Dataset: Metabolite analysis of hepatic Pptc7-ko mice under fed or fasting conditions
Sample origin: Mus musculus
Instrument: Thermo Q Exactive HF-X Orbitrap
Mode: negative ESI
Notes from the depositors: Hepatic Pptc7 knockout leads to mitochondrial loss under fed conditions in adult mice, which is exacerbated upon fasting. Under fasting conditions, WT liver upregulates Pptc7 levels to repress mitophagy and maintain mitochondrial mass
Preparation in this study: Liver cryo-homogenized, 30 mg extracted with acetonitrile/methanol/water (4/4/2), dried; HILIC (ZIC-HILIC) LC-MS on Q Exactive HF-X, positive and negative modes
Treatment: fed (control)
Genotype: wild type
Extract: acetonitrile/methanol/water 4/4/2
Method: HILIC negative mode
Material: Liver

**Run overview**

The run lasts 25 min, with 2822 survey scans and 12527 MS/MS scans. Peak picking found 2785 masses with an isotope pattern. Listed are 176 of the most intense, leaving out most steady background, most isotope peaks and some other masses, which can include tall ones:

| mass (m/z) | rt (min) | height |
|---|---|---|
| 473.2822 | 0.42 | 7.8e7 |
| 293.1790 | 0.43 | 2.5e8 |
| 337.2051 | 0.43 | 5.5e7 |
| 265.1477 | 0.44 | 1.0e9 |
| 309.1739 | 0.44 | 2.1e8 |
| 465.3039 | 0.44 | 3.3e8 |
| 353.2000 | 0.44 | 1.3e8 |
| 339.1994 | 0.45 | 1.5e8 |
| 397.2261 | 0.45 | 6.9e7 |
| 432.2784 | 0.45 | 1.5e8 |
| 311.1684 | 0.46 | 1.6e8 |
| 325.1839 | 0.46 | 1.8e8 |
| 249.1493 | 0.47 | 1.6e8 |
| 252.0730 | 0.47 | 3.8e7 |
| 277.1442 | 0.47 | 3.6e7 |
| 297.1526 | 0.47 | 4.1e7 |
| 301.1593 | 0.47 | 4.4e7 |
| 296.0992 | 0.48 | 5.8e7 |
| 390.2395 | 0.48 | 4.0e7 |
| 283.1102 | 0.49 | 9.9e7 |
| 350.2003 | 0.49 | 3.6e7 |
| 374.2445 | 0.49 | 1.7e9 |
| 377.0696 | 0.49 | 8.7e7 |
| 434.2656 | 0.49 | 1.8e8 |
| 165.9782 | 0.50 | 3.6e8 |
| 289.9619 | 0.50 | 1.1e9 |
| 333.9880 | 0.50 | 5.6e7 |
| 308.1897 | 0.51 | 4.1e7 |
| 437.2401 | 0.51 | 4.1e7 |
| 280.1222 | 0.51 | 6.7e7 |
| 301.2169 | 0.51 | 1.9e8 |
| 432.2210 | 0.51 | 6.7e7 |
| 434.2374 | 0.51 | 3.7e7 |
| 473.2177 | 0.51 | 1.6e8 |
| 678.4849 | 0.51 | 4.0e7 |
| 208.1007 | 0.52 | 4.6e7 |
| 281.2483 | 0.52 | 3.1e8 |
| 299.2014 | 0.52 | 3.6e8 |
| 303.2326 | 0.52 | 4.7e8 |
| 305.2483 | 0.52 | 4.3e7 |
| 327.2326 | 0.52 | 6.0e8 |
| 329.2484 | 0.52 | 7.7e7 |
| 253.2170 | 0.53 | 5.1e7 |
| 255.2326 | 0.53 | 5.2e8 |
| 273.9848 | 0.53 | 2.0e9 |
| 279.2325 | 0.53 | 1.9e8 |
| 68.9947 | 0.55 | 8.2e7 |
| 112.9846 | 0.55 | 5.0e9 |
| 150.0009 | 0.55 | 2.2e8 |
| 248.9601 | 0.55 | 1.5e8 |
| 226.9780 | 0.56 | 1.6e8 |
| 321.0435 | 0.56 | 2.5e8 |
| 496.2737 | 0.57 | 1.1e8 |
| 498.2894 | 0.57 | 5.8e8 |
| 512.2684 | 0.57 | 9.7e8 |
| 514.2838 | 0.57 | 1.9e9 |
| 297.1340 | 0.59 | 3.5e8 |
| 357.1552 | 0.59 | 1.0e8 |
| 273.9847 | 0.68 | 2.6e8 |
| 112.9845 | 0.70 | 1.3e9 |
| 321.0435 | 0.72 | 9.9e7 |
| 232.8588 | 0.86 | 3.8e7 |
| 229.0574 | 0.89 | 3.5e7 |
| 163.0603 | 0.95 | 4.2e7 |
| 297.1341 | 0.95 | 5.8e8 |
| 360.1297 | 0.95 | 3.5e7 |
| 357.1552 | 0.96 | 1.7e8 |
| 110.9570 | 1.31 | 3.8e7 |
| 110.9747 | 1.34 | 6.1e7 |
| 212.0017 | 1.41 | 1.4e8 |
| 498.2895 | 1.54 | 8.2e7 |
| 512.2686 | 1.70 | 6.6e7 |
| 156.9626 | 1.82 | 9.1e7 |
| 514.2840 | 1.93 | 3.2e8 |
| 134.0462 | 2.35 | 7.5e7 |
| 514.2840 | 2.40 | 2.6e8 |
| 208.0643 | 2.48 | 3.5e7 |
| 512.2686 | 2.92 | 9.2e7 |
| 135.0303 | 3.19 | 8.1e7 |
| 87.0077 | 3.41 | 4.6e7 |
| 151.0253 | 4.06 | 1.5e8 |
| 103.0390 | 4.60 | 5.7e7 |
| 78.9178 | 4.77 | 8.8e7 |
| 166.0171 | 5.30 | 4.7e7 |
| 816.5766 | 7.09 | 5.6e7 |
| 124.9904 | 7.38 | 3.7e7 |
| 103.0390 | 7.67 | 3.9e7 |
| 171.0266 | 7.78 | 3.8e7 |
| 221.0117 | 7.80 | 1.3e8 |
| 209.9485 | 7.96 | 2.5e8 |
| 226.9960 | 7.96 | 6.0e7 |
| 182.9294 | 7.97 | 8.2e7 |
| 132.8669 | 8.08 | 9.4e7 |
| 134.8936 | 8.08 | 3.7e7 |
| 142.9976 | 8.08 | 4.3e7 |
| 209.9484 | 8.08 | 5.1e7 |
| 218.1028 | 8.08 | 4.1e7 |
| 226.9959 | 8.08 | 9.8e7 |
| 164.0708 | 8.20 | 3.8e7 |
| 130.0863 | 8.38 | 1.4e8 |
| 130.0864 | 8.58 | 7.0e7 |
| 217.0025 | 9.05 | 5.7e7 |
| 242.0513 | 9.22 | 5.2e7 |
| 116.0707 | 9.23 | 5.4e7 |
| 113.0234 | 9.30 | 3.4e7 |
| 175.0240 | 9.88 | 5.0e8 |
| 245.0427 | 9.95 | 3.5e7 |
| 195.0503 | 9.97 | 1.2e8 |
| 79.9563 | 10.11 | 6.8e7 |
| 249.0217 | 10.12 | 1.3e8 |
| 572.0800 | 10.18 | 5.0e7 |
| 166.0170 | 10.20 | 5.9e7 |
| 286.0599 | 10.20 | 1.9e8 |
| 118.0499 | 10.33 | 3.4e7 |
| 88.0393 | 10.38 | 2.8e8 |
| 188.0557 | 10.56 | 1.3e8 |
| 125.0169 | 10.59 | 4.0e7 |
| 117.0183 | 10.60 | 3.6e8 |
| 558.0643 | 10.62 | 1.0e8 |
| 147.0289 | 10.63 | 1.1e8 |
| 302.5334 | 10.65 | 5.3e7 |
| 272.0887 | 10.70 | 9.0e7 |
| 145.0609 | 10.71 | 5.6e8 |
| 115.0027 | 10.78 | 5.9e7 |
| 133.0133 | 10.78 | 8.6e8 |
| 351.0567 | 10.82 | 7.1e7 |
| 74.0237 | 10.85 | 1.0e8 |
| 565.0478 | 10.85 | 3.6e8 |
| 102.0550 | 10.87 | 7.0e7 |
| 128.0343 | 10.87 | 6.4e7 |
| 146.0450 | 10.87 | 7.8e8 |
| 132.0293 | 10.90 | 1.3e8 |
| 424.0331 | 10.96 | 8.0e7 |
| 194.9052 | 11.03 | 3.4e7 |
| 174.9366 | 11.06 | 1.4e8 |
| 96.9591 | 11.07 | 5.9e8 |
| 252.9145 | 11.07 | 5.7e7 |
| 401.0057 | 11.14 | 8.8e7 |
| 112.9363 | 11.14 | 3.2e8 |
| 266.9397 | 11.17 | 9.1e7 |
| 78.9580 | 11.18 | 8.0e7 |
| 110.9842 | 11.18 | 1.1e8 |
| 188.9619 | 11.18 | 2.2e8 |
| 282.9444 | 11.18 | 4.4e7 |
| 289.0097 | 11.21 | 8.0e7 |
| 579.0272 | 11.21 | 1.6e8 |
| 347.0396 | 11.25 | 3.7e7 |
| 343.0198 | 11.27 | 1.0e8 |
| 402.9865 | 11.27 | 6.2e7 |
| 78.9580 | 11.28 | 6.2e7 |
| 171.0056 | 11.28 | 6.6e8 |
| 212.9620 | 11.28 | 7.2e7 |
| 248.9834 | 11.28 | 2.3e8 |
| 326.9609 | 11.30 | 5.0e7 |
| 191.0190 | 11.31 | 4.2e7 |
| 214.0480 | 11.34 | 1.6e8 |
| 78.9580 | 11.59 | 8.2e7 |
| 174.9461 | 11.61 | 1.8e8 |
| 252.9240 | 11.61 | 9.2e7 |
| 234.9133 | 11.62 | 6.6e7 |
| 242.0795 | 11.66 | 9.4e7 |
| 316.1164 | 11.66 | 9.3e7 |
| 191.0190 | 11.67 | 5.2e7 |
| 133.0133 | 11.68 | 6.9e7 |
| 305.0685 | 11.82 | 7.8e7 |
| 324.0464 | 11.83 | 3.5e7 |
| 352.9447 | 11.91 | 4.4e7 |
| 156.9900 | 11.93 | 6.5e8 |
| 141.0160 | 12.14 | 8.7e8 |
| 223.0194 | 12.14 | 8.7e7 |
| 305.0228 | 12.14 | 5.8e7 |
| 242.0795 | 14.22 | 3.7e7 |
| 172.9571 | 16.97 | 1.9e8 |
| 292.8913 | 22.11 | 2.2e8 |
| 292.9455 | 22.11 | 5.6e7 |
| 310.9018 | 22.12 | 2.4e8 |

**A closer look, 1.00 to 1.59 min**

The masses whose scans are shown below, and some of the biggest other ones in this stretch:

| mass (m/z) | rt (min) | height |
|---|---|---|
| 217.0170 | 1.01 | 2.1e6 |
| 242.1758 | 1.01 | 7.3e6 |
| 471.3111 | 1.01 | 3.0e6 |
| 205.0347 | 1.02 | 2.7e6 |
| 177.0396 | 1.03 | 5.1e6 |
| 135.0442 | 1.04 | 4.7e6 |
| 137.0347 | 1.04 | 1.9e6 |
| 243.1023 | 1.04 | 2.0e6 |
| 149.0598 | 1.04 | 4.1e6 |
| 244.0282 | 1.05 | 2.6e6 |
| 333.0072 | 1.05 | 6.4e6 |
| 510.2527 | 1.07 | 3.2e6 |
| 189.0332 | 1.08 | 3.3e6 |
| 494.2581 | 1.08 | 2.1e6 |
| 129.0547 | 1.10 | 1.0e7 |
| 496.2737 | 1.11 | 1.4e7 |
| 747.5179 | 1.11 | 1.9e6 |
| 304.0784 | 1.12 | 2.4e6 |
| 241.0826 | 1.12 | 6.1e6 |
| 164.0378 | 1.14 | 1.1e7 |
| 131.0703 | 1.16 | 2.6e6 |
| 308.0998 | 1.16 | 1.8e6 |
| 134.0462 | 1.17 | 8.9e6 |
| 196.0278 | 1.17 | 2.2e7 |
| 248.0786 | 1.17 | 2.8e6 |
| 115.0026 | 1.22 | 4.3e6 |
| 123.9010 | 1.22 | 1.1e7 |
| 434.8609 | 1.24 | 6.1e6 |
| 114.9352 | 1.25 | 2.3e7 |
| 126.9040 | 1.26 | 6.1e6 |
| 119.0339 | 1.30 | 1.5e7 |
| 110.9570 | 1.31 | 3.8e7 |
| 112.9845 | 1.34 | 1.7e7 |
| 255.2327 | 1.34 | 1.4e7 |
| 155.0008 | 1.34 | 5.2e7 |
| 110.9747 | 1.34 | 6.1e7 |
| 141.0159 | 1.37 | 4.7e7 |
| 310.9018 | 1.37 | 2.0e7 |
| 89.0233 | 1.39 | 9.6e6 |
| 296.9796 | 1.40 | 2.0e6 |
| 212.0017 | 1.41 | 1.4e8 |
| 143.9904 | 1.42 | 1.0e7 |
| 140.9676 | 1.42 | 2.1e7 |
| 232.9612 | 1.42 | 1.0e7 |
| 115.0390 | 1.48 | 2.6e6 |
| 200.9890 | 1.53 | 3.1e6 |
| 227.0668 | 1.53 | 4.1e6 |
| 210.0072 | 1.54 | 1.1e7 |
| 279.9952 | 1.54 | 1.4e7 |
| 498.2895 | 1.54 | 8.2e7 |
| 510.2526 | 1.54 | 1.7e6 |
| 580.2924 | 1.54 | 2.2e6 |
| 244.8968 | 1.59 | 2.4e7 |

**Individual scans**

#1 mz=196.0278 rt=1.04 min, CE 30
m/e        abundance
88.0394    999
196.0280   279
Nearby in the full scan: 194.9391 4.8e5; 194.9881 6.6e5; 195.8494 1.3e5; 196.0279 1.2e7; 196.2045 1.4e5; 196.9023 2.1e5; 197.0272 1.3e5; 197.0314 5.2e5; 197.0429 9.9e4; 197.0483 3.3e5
Tentative composition C5H10NO5S-. Estimated probability 0.52.
Peak formulas, by exact mass:
  88.0394 C3H6NO2-
  196.0280 C5H10NO5S- (precursor)
Structure candidates for C5H11NO5S [M-H]-, most likely first:
  Tauropine, CC(NCCS(=O)(=O)O)C(=O)O (0.47)
  not listed (0.53)

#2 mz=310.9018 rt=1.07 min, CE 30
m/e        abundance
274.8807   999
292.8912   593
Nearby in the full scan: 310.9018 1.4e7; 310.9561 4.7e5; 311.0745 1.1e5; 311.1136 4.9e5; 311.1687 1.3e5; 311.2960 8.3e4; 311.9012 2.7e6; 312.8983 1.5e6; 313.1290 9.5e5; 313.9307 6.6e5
Reads as inorganic or metal-containing ion. A better scan would help confirm this. Estimated probability 0.78.

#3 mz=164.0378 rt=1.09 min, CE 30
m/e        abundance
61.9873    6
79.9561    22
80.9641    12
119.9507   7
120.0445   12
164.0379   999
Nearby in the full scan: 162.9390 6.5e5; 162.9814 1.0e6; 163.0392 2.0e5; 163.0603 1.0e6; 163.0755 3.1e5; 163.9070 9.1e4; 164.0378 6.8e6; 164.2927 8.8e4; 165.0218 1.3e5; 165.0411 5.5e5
Tentative composition C5H10NO3S-. Estimated probability 0.84.
Peak formulas, by exact mass:
  80.9641 HO3S- (C5H9N lost)
  164.0379 C5H10NO3S- (precursor)

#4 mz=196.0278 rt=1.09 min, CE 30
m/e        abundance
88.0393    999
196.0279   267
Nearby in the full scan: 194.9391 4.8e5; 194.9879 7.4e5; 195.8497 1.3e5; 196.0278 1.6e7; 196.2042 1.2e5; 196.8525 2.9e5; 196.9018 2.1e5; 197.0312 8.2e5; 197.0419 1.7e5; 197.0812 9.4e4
Tentative composition C5H10NO5S-. Estimated probability 0.52.
Peak formulas, by exact mass:
  88.0393 C3H6NO2-
  196.0279 C5H10NO5S- (precursor)
Structure candidates for C5H11NO5S [M-H]-, most likely first:
  Tauropine, CC(NCCS(=O)(=O)O)C(=O)O (0.47)
  not listed (0.53)

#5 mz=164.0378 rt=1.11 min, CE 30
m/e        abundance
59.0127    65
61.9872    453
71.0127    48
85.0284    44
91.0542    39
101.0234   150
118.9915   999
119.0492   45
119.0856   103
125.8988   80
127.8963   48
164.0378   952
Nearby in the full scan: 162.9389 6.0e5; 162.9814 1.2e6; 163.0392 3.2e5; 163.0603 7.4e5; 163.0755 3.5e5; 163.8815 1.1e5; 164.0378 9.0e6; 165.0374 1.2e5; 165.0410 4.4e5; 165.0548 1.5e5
Tentative composition C5H10NO3S-. A better scan would help confirm this.

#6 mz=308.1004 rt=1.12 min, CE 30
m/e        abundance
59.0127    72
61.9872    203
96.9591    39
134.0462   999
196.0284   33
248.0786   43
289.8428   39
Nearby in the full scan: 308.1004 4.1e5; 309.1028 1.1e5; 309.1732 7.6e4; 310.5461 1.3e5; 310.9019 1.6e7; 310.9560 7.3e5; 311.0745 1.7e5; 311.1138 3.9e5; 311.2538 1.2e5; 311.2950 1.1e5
Tentative composition C12H14N5O5-. Another ion of the same compound would help confirm this. Estimated probability 0.77.
Peak formulas, by exact mass:
  59.0127 C2H3O2-
  134.0462 C5H4N5-

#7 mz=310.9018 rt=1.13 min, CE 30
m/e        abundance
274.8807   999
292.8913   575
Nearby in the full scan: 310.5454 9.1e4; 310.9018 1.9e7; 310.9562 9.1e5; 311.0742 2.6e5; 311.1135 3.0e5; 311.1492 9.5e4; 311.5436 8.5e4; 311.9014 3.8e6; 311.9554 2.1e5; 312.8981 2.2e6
Reads as inorganic or metal-containing ion. A better scan would help confirm this. Estimated probability 0.78.

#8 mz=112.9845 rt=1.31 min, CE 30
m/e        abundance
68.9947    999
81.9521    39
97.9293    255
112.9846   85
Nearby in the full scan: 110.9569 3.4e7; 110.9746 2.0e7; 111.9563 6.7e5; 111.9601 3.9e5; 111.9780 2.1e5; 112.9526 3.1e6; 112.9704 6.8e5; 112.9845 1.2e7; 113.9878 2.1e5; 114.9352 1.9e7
Likely Trifluoroacetic acid, O=C(O)C(F)(F)F (C2HF3O2, [M-H]-). A better scan would help confirm this. Estimated probability 0.77.
Peak formulas, by exact mass:
  68.9947 CF3- (CO2 lost)
  112.9846 C2F3O2- (precursor)
Structure candidates for C2HF3O2 [M-H]-, most likely first:
  Trifluoroacetic acid, O=C(O)C(F)(F)F (0.77)
  not listed (0.23)

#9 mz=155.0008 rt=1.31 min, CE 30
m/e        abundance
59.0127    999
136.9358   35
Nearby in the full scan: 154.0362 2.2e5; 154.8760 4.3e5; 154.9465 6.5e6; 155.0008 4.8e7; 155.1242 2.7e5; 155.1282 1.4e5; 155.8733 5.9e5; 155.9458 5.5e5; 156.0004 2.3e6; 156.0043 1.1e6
Tentative composition C3H7O5S-. Another ion of the same compound would help confirm this. Estimated probability 0.60.
Peak formulas, by exact mass:
  59.0127 C2H3O2- (CH4O3S lost)

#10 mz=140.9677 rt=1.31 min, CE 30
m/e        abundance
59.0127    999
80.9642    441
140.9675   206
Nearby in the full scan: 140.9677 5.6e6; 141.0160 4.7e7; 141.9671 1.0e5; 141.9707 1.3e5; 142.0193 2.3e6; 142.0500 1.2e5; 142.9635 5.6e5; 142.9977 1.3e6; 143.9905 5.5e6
Tentatively 2-Mercaptoethanesulfonic acid, O=S(=O)(O)CCS (C2H6O3S2, [M-H]-). Estimated probability 0.55. The spectrum may be mixed.
Peak formulas, by exact mass:
  59.0127 C2H3O2- (H2OS2 lost)
  80.9642 HO3S- (C2H4S lost)
  140.9675 C2H5O3S2- (precursor)
Structure candidates for C2H6O3S2 [M-H]-, most likely first:
  2-Mercaptoethanesulfonic acid, O=S(=O)(O)CCS (0.55)
  not listed (0.45)

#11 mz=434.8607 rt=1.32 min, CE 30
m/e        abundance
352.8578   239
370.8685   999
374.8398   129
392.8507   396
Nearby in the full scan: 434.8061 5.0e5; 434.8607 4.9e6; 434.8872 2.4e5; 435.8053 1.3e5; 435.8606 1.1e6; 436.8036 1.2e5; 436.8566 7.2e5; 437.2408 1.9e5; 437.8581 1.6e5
Reads as inorganic or metal-containing ion. Estimated probability 0.80.

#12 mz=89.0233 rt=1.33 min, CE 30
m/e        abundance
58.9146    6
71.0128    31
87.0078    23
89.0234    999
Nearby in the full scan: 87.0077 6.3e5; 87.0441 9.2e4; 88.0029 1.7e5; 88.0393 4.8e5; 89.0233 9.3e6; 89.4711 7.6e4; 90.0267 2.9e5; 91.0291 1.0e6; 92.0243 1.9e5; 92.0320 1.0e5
Likely formula C3H6O3 ([M-H]-, ion C3H5O3-). Estimated probability 0.98.
Peak formulas, by exact mass:
  71.0128 C3H3O2- (H2O lost)
  89.0234 C3H5O3- (precursor)
Structure candidates for C3H6O3 [M-H]-, most likely first:
  Lactic acid, CC(O)C(=O)O (0.42)
  Dihydroxyacetone, O=C(CO)CO (0.05)
  not listed (0.53)

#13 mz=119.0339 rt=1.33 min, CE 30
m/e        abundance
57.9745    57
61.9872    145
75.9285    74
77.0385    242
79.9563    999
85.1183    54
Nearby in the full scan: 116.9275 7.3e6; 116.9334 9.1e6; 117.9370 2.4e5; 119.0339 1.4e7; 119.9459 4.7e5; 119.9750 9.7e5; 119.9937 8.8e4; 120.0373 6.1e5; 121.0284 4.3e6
Tentative composition C4H7O4-. A better scan would help confirm this. Some main peaks are unassigned, so the spectrum may be mixed.

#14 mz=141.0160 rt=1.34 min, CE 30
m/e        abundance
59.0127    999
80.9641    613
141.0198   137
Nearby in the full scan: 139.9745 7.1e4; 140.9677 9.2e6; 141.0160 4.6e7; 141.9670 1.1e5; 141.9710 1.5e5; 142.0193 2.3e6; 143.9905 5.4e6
Tentative composition C4H6NaO4-. Another ion of the same compound would help confirm this. Estimated probability 0.69.
Peak formulas, by exact mass:
  59.0127 C2H3O2- (C2H3NaO2 lost)

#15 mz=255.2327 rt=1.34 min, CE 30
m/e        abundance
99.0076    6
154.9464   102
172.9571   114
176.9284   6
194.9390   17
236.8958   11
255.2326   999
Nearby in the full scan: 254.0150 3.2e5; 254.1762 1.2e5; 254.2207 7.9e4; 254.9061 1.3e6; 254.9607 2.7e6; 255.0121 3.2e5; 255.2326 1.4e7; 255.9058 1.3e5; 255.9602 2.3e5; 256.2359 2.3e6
Likely formula C16H32O2 ([M-H]-, ion C16H31O2-).

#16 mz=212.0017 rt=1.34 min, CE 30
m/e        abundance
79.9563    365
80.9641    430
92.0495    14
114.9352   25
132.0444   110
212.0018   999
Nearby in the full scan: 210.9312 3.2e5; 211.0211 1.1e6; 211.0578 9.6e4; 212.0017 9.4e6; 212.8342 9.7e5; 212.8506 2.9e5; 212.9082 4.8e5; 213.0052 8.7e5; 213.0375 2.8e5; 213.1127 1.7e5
Indoxyl sulfate, C8H7NO4S, [M-H]-, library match (level 2). SMILES O=S(=O)(O)Oc1c[nH]c2ccccc12. Belongs to Organic acids and derivatives / Organic sulfuric acids and derivatives.
Peak formulas, by exact mass:
  80.9641 HO3S-
  92.0495 C6H6N-
  132.0444 C8H6NO- (*Oc1c[nH]c2ccccc12)
  212.0018 C8H6NO4S- (precursor)

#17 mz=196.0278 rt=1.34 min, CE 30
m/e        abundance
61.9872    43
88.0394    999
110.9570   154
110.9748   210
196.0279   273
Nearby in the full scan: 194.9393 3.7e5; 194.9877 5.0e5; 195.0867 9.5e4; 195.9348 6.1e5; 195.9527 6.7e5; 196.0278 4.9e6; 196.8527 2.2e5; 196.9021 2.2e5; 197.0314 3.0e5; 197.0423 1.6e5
Tentative composition C5H10NO5S-. Estimated probability 0.52.
Peak formulas, by exact mass:
  88.0394 C3H6NO2-
  110.9748 CH3O4S- (C4H7NO lost)
  196.0279 C5H10NO5S- (precursor)
Structure candidates for C5H11NO5S [M-H]-, most likely first:
  Tauropine, CC(NCCS(=O)(=O)O)C(=O)O (0.46)
  not listed (0.54)

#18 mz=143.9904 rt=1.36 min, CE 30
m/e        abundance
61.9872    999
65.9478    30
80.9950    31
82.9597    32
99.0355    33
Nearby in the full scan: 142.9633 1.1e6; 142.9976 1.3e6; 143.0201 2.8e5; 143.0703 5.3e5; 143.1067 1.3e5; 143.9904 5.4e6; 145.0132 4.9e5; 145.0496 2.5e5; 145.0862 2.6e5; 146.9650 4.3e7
Reads as inorganic or metal-containing ion. Estimated probability 0.65.

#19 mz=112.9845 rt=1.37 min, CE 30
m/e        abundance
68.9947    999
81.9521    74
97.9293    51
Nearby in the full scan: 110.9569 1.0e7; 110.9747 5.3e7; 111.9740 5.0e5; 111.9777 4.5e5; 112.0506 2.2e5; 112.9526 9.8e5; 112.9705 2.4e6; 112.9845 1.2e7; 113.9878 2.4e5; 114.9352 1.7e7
Likely Trifluoroacetic acid, O=C(O)C(F)(F)F (C2HF3O2, [M-H]-). A better scan would help confirm this. Estimated probability 0.77.
Peak formulas, by exact mass:
  68.9947 CF3- (CO2 lost)
Structure candidates for C2HF3O2 [M-H]-, most likely first:
  Trifluoroacetic acid, O=C(O)C(F)(F)F (0.77)
  not listed (0.23)

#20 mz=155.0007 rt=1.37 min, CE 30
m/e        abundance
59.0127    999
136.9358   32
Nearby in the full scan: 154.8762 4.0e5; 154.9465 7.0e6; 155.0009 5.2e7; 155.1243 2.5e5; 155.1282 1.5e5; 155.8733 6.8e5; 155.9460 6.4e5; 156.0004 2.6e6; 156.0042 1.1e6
Tentative composition C3H7O5S-. Another ion of the same compound would help confirm this. Estimated probability 0.55.
Peak formulas, by exact mass:
  59.0127 C2H3O2- (CH4O3S lost)

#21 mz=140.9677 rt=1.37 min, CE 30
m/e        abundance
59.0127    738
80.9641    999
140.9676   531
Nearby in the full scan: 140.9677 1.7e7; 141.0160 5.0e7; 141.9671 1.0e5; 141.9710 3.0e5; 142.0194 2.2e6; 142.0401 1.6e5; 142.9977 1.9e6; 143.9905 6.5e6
Likely formula C2H6O3S2 ([M-H]-, ion C2H5O3S2-). Estimated probability 0.77. The spectrum may be mixed.
Peak formulas, by exact mass:
  59.0127 C2H3O2- (H2OS2 lost)
  80.9641 HO3S- (C2H4S lost)
  140.9676 C2H5O3S2- (precursor)
Structure candidates for C2H6O3S2 [M-H]-, most likely first:
  2-Mercaptoethanesulfonic acid, O=S(=O)(O)CCS (0.44)
  not listed (0.56)

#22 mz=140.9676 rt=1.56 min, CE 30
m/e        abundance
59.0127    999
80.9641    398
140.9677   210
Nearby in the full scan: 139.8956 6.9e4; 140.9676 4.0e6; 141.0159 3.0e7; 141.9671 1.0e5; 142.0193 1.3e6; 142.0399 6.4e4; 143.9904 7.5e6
Likely formula C2H6O3S2 ([M-H]-, ion C2H5O3S2-). A better scan would help confirm this. Estimated probability 0.72. The spectrum may be mixed.
Peak formulas, by exact mass:
  59.0127 C2H3O2- (H2OS2 lost)
  80.9641 HO3S- (C2H4S lost)
  140.9677 C2H5O3S2- (precursor)
Structure candidates for C2H6O3S2 [M-H]-, most likely first:
  2-Mercaptoethanesulfonic acid, O=S(=O)(O)CCS (0.32)
  not listed (0.68)

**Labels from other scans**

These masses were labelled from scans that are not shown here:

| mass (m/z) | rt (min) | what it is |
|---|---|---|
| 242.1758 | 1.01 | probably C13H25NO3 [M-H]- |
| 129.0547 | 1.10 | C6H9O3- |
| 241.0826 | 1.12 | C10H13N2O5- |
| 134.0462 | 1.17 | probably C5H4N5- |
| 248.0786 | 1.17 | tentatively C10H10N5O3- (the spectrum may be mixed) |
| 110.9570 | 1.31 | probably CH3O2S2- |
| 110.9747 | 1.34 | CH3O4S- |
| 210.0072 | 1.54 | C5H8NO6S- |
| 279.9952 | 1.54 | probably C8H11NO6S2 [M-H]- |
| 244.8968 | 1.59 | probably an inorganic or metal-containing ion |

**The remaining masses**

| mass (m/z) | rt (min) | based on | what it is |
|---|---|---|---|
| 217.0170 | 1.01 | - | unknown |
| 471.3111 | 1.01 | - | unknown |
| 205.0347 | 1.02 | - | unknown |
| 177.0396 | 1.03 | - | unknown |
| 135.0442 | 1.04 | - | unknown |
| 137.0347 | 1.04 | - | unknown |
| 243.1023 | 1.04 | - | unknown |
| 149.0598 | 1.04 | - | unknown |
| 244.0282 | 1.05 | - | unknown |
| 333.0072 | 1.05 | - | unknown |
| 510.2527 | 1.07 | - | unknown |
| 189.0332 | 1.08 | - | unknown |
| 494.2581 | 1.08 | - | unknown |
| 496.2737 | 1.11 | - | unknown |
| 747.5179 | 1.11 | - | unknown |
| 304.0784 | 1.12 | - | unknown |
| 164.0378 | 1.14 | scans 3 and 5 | tentatively C5H10NO3S- |
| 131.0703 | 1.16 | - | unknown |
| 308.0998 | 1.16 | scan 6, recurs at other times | tentatively C12H14N5O5- (perhaps background, or a peak's tail) |
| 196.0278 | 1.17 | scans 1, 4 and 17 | tentatively C5H10NO5S- |
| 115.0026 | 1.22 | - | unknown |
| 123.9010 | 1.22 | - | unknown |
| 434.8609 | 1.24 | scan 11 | probably an inorganic or metal-containing ion |
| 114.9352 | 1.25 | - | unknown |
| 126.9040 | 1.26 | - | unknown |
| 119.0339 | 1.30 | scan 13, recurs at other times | tentatively C4H7O4- (the spectrum may be mixed) (perhaps background, or a peak's tail) |
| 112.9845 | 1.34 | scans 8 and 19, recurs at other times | likely Trifluoroacetic acid, C2HF3O2 [M-H]-, usually a lab contaminant (perhaps background, or a peak's tail) |
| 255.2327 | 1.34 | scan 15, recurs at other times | probably C16H32O2 [M-H]- (perhaps background, or a peak's tail) |
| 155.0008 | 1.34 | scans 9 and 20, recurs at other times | tentatively C3H7O5S- (perhaps background, or a peak's tail) |
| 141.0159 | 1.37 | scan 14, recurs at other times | tentatively C4H6NaO4- (perhaps background, or a peak's tail) |
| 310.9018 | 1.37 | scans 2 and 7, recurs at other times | probably an inorganic or metal-containing ion (perhaps background, or a peak's tail) |
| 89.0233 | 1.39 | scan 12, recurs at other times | probably C3H6O3 [M-H]- (perhaps background, or a peak's tail) |
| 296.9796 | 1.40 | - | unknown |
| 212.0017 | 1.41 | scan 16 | putatively Indoxyl sulfate, C8H7NO4S [M-H]- |
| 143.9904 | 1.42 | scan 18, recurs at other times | probably an inorganic or metal-containing ion (perhaps background, or a peak's tail) |
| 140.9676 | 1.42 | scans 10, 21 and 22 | tentatively 2-Mercaptoethanesulfonic acid, C2H6O3S2 [M-H]- (the spectrum may be mixed) |
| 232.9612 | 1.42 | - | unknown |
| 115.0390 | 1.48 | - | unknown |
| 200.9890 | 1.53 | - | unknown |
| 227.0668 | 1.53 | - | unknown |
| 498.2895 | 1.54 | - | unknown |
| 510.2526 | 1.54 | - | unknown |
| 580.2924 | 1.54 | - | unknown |